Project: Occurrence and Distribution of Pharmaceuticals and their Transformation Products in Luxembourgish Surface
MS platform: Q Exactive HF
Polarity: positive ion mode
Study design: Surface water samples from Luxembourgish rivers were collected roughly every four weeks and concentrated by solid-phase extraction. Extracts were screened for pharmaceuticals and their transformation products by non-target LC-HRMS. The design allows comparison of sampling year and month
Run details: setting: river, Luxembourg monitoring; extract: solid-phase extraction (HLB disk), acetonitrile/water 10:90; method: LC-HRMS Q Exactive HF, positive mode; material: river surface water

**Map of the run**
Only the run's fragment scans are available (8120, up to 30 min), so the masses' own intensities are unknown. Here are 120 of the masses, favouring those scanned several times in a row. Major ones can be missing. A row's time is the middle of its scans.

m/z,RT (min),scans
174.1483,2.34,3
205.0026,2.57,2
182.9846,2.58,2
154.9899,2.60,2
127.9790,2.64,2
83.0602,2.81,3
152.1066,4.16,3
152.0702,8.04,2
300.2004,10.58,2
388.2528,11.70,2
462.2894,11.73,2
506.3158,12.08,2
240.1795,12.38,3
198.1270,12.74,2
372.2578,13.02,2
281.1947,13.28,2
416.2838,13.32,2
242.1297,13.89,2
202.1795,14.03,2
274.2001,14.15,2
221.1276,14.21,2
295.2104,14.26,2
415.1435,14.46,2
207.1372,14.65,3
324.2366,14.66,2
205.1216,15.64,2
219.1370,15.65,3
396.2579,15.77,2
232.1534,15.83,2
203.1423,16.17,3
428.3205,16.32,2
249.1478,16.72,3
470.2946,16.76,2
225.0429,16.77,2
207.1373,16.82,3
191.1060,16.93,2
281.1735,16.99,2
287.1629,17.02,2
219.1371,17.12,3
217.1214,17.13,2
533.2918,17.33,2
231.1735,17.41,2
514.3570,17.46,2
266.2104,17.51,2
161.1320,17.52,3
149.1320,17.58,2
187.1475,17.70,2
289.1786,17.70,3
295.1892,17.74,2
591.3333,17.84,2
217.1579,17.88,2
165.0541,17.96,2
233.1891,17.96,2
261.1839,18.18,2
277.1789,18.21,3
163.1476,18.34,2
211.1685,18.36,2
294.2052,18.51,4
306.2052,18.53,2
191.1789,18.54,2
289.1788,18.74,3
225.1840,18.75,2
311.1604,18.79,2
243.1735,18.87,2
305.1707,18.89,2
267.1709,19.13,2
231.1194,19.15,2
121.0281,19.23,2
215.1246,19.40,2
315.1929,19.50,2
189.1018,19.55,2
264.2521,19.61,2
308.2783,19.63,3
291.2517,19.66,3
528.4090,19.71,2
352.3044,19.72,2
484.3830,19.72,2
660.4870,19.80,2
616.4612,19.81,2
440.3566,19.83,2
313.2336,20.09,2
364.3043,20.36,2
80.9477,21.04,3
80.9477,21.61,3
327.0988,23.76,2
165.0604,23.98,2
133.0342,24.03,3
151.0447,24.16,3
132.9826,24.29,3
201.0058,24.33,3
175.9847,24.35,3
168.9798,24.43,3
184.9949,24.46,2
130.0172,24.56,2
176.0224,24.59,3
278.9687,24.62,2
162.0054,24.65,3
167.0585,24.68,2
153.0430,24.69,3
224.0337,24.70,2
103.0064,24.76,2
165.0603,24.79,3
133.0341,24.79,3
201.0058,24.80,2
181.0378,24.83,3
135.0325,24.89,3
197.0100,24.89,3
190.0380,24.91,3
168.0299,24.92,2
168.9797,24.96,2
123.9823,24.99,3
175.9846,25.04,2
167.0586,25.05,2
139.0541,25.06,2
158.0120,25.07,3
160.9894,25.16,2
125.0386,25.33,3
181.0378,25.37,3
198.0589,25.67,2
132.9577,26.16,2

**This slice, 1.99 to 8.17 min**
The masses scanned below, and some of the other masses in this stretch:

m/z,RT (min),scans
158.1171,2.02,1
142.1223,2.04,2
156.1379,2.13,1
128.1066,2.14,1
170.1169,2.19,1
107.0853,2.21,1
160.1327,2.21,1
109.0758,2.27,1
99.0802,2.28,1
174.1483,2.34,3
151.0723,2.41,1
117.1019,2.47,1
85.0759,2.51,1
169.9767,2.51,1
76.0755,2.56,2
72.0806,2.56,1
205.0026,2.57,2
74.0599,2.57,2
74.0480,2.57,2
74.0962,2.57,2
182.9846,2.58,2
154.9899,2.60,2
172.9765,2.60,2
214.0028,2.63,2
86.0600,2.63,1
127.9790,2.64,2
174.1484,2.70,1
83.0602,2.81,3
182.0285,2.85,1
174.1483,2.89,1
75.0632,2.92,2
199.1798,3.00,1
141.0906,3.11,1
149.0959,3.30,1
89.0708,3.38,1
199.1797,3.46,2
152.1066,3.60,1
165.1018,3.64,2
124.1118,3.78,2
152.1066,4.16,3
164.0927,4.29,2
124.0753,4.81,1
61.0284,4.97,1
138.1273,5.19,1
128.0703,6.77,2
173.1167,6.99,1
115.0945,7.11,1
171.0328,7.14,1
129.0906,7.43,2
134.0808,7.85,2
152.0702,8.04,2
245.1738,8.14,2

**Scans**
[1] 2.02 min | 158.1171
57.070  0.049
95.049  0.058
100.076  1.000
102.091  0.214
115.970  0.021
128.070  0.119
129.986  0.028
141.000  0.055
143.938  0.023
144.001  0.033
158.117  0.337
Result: Assigned ions: 102.091 C5H12NO+, 100.076 C5H10NO+. Composition C8H16NO2+; not identified further. Estimated probability 0.98.

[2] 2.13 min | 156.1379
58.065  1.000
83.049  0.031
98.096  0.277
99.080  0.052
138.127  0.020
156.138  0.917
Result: Assigned product ions: 99.080 C6H11O+, 98.096 C6H12N+, 58.065 C3H8N+. Composition C9H18NO+; not identified further. Estimated probability 1.00.

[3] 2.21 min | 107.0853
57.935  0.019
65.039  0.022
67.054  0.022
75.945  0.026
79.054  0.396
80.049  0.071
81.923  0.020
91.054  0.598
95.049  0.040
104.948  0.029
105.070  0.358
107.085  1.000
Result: Fragments: 91.054 C7H7+, 79.054 C6H7+. Composition C8H11+; not identified further. Estimated probability 1.00.
Possible structures for C8H12O [M+H-H2O]+ (probability):
  2,5-dimethylcyclohexa-2,4-dien-1-ol, CC1=CC=C(C)C(O)C1, p=0.07
  1,5-dimethylcyclohexa-2,4-dien-1-ol, CC1=CC=CC(C)(O)C1, p=0.06
  1,4-dimethylcyclohexa-2,4-dien-1-ol, CC1=CCC(C)(O)C=C1, p=0.05
  something else, p=0.82

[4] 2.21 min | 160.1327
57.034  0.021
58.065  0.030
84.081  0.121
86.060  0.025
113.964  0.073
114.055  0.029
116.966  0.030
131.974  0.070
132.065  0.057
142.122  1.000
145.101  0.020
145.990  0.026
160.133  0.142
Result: Peaks explained: 142.122 C8H16NO+, 84.081 C5H10N+. Composition C8H18NO2+; not identified further. Estimated probability 1.00.

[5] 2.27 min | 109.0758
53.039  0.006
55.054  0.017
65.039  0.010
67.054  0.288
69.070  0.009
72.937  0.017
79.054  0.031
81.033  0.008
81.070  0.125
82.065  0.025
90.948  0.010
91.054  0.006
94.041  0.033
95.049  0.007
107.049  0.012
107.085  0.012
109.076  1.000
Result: Fragment formulas: 82.065 C5H8N+, 67.054 C5H7+, 55.054 C4H7+. Ion C6H9N2+, likely [M+H]+ of C6H8N2; structure open. Estimated probability 0.99.
Possible structures for C6H8N2 [M+H]+ (probability):
  2,5-dimethylpyrazine, Cc1cnc(C)cn1, p=0.35
  2,6-dimethylpyrazine, Cc1cncc(C)n1, p=0.15
  2,3-dimethylpyrazine, Cc1nccnc1C, p=0.07
  something else, p=0.43

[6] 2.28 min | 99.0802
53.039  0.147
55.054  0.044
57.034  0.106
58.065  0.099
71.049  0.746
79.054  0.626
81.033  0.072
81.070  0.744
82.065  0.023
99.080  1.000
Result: Fragments: 81.070 C6H9+, 71.049 C4H7O+, 57.034 C3H5O+, 53.039 C4H5+. Composition C6H11O+; not identified further. Estimated probability 1.00. Likely class: Organooxygen compounds.

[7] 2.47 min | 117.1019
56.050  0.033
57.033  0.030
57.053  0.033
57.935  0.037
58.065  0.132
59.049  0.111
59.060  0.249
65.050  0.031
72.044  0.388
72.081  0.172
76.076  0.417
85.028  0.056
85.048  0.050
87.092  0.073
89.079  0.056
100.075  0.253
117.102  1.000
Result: Fragments: 76.076 C3H10NO+, 72.044 C3H6NO+. Composition C5H13N2O+; not identified further. Estimated probability 0.99.

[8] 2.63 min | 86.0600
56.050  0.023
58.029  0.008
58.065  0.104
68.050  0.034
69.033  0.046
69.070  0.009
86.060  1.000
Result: Assigned ions: 69.033 C4H5O+, 68.050 C4H6N+, 58.065 C3H8N+, 56.050 C3H6N+. Composition C4H8NO+; not identified further. Estimated probability 1.00.

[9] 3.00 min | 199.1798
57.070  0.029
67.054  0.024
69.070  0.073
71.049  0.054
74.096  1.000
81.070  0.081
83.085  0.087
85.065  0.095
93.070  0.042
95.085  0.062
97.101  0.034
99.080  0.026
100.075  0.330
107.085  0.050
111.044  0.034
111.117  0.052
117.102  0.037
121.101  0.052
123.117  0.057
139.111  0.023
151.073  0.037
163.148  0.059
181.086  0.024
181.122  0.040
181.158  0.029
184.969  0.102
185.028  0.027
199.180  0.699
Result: Assigned product ions: 100.075 C5H10NO+, 85.065 C5H9O+, 83.085 C6H11+, 81.070 C6H9+, 74.096 C4H12N+, 69.070 C5H9+. Ion C11H23N2O+, likely [M+H]+ of C11H22N2O; structure open. Estimated probability 0.93.
Possible structures for C11H22N2O [M+H]+ (probability):
  3-cyclohexyl-1,1-diethylurea, CCN(CC)C(=O)NC1CCCCC1, p=0.26
  something else, p=0.74

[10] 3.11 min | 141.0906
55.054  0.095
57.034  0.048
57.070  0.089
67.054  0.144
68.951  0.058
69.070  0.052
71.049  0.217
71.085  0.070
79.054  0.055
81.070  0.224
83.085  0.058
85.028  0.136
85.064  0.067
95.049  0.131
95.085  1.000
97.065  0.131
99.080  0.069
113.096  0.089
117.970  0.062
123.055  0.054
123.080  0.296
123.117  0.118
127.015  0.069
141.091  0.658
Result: Assigned ions: 123.080 C8H11O+, 95.085 C7H11+, 81.070 C6H9+. Composition C8H13O2+; not identified further. Estimated probability 1.00.
Possible structures for C8H14O3 [M+H-H2O]+ (probability):
  4-keto-n-caprylic acid, CCCCC(=O)CCC(=O)O, p=0.10
  something else, p=0.90

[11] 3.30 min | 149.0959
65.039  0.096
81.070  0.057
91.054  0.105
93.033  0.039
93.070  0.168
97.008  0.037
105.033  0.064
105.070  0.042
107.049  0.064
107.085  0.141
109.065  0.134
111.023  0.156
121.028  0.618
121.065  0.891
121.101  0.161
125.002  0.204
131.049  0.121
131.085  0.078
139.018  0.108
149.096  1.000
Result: Peaks explained: 121.101 C9H13+, 121.065 C8H9O+, 107.085 C8H11+, 93.070 C7H9+. Composition C10H13O+; not identified further. Estimated probability 1.00.

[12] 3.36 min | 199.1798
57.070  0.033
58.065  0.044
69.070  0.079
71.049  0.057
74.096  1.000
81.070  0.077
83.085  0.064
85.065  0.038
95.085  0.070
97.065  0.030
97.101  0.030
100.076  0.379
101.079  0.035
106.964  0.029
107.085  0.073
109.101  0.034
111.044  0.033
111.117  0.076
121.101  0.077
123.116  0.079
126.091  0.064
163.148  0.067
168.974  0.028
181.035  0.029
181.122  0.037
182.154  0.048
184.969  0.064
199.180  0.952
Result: Peaks explained: 123.116 C9H15+, 100.076 C5H10NO+, 74.096 C4H12N+. Ion C11H23N2O+, likely [M+H]+ of C11H22N2O; structure open. Estimated probability 0.91. Likely class: Organic carbonic acids and derivatives.
Possible structures for C11H22N2O [M+H]+ (probability):
  3-cyclohexyl-1,1-diethylurea, CCN(CC)C(=O)NC1CCCCC1, p=0.26
  something else, p=0.74

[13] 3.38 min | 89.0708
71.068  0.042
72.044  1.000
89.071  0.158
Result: Composition C3H9N2O+; not identified further. Possibly formed in the source. Estimated probability 1.00.

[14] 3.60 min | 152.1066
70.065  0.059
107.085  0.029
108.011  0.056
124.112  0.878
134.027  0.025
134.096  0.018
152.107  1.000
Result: Peaks explained: 124.112 C8H14N+, 70.065 C4H8N+. Composition C9H14NO+; not identified further. Estimated probability 0.99.

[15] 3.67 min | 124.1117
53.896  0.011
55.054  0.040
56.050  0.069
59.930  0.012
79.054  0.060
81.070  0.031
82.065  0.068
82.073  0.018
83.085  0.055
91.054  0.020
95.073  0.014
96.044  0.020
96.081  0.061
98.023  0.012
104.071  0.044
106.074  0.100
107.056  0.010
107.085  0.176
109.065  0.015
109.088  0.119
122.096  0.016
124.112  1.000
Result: Assigned ions: 107.085 C8H11+, 96.081 C6H10N+, 82.065 C5H8N+, 56.050 C3H6N+. Composition C8H14N+; not identified further. Estimated probability 1.00.

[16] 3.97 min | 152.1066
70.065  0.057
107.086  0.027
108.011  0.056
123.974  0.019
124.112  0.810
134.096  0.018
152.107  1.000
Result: Fragment formulas: 124.112 C8H14N+, 70.065 C4H8N+. Composition C9H14NO+; not identified further. Estimated probability 0.99.

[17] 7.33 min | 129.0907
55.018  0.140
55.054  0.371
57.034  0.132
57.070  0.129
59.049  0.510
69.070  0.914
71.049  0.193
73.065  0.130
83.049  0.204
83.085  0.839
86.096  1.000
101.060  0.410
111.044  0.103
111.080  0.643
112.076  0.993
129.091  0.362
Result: Losses from the precursor: H2O to 111.080, C2H4 to 101.060, CH2O2 to 83.085, C2H4O2 to 69.070. By mass alone: 83.085 C6H11+, 69.070 C5H9+, 59.049 C3H7O+, 55.054 C4H7+, 55.018 C3H3O+.

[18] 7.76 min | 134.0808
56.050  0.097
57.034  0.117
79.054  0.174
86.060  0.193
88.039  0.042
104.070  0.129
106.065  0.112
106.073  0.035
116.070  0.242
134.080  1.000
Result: Losses from the precursor: H2O to 116.070, CH2O to 104.070, C2H6O to 88.039. By mass alone: 116.070 C5H10NO2+, 104.070 C4H10NO2+, 86.060 C4H8NO+, 57.034 C3H5O+, 56.050 C3H6N+.

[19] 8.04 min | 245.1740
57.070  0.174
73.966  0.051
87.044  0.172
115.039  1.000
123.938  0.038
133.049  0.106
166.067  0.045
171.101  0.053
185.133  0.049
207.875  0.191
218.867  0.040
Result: Assigned product ions: 133.049 C5H9O4+, 115.039 C5H7O3+, 87.044 C4H7O2+, 57.070 C4H9+. Ion C13H25O4+, likely [M+H]+ of C13H24O4; structure open. Estimated probability 0.79. Likely class: Fatty Acyls.

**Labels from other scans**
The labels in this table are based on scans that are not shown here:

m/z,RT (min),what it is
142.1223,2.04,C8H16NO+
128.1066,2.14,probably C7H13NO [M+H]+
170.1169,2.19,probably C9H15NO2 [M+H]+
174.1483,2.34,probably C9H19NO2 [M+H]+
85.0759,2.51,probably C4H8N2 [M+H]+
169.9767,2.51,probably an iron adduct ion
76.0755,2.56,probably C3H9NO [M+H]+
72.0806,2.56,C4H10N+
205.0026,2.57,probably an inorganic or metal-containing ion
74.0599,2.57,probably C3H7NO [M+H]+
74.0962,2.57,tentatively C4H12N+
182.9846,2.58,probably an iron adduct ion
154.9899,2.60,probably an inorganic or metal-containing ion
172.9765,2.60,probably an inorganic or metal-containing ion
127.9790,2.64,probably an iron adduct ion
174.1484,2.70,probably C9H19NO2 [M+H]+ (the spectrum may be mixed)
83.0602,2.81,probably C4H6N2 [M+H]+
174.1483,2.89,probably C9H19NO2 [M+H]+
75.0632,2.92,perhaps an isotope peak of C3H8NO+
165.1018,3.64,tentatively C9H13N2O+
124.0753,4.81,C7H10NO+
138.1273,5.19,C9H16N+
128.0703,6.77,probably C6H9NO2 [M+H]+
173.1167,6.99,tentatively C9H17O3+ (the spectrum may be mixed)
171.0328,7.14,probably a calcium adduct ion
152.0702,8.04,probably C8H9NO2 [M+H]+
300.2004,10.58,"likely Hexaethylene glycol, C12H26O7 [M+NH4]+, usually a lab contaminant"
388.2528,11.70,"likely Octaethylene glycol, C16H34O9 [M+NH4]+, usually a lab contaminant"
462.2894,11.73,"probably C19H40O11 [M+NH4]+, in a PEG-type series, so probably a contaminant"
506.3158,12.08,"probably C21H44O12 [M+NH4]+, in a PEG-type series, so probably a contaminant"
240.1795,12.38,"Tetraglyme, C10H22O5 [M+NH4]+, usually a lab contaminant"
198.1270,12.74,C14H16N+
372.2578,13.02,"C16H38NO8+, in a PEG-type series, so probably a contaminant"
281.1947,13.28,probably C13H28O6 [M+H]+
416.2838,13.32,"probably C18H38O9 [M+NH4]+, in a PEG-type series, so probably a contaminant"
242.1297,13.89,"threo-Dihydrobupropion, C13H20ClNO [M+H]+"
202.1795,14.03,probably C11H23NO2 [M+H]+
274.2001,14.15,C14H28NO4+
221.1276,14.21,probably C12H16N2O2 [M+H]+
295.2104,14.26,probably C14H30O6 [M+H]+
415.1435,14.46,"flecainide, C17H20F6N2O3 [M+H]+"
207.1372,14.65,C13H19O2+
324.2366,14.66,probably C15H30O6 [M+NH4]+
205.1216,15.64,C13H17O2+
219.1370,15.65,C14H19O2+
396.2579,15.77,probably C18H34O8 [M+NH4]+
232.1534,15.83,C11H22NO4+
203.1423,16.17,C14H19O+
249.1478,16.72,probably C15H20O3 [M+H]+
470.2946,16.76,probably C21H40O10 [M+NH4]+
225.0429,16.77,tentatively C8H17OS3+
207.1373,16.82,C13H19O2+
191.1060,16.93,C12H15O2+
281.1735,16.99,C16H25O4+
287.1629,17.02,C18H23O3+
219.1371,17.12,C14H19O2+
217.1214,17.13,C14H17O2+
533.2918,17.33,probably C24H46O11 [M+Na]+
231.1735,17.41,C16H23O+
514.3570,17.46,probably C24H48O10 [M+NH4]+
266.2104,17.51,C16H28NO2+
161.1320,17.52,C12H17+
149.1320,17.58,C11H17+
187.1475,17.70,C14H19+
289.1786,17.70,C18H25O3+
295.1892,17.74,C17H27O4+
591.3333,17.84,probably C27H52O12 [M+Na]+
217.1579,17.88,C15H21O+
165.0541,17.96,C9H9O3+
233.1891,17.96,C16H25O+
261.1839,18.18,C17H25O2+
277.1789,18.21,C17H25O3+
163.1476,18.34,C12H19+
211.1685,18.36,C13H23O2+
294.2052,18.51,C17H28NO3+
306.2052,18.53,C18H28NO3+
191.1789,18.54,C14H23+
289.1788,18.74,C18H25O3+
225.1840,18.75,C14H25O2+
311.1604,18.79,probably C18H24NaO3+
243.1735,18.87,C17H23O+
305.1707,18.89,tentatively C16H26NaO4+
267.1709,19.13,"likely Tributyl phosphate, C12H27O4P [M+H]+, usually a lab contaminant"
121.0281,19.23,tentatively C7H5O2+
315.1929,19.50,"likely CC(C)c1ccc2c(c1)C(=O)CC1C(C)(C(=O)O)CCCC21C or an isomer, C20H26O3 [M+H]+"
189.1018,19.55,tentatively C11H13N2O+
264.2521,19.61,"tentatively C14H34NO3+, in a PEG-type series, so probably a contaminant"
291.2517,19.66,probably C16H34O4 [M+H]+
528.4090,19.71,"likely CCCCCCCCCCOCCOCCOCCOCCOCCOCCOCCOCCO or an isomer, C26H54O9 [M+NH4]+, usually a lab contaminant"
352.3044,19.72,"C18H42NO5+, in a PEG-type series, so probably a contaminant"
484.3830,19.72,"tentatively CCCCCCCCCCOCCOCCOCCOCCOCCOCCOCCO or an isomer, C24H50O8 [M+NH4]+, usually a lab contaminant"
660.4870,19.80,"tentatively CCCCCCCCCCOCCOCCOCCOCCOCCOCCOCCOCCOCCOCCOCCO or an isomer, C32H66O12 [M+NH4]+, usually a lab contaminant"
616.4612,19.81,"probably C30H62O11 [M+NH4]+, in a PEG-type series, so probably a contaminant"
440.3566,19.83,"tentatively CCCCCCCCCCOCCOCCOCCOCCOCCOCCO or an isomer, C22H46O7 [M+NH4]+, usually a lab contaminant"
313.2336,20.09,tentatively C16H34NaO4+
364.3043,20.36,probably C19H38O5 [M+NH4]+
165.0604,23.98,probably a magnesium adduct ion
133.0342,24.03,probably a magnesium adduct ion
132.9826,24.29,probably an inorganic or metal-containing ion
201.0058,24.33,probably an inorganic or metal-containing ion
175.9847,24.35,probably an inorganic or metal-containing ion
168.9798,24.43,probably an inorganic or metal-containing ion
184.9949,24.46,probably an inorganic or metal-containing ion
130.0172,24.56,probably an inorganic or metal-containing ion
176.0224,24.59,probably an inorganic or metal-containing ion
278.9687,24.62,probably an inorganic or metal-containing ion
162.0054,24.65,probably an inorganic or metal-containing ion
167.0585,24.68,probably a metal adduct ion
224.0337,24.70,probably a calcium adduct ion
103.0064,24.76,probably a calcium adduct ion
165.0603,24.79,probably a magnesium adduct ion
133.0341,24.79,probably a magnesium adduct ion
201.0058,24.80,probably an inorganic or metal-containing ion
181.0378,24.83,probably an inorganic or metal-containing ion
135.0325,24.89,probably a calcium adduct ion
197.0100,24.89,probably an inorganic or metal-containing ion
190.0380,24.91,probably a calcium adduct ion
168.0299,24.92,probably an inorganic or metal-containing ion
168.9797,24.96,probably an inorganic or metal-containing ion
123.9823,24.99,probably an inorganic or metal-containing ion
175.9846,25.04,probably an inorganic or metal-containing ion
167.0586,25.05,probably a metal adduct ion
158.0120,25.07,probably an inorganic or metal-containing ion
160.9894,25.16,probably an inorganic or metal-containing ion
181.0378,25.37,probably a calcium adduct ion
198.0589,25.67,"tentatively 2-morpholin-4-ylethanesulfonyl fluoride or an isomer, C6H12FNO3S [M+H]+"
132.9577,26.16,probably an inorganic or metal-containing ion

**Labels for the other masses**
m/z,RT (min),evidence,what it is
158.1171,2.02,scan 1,C8H16NO2+
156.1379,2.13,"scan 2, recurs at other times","C9H18NO+ (perhaps background, or a peak's tail)"
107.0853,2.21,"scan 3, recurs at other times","C8H11+ (perhaps background, or a peak's tail)"
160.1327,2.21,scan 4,C8H18NO2+
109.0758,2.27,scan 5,probably C6H8N2 [M+H]+
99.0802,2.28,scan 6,C6H11O+
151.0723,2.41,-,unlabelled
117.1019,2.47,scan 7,C5H13N2O+
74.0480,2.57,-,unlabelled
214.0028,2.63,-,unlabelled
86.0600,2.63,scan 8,C4H8NO+
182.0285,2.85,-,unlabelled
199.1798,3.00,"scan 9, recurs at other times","probably C11H22N2O [M+H]+ (perhaps background, or a peak's tail)"
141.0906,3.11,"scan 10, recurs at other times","C8H13O2+ (perhaps background, or a peak's tail)"
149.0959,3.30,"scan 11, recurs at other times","C10H13O+ (perhaps background, or a peak's tail)"
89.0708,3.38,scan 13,C3H9N2O+
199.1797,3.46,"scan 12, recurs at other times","probably C11H22N2O [M+H]+ (perhaps background, or a peak's tail)"
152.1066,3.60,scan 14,C9H14NO+
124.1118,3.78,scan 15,C8H14N+
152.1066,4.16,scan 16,C9H14NO+
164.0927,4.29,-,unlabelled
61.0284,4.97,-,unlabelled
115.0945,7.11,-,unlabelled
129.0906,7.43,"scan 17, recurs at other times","unlabelled (perhaps background, or a peak's tail)"
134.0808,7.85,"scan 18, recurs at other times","unlabelled (perhaps background, or a peak's tail)"
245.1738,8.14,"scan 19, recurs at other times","probably C13H24O4 [M+H]+ (perhaps background, or a peak's tail)"
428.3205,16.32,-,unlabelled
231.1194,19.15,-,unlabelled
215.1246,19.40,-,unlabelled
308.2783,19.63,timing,probably [M+NH4]+ of the molecule that gives 291.2517 (C16H34O4)
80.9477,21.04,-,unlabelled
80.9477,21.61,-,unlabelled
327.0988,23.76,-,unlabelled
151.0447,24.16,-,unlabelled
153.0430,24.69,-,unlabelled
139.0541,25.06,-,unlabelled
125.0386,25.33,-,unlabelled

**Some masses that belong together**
- At 19.66 min, 2 masses probably come from one molecule, C16H34O4: 291.2517 [M+H]+ and 308.2783 [M+NH4]+.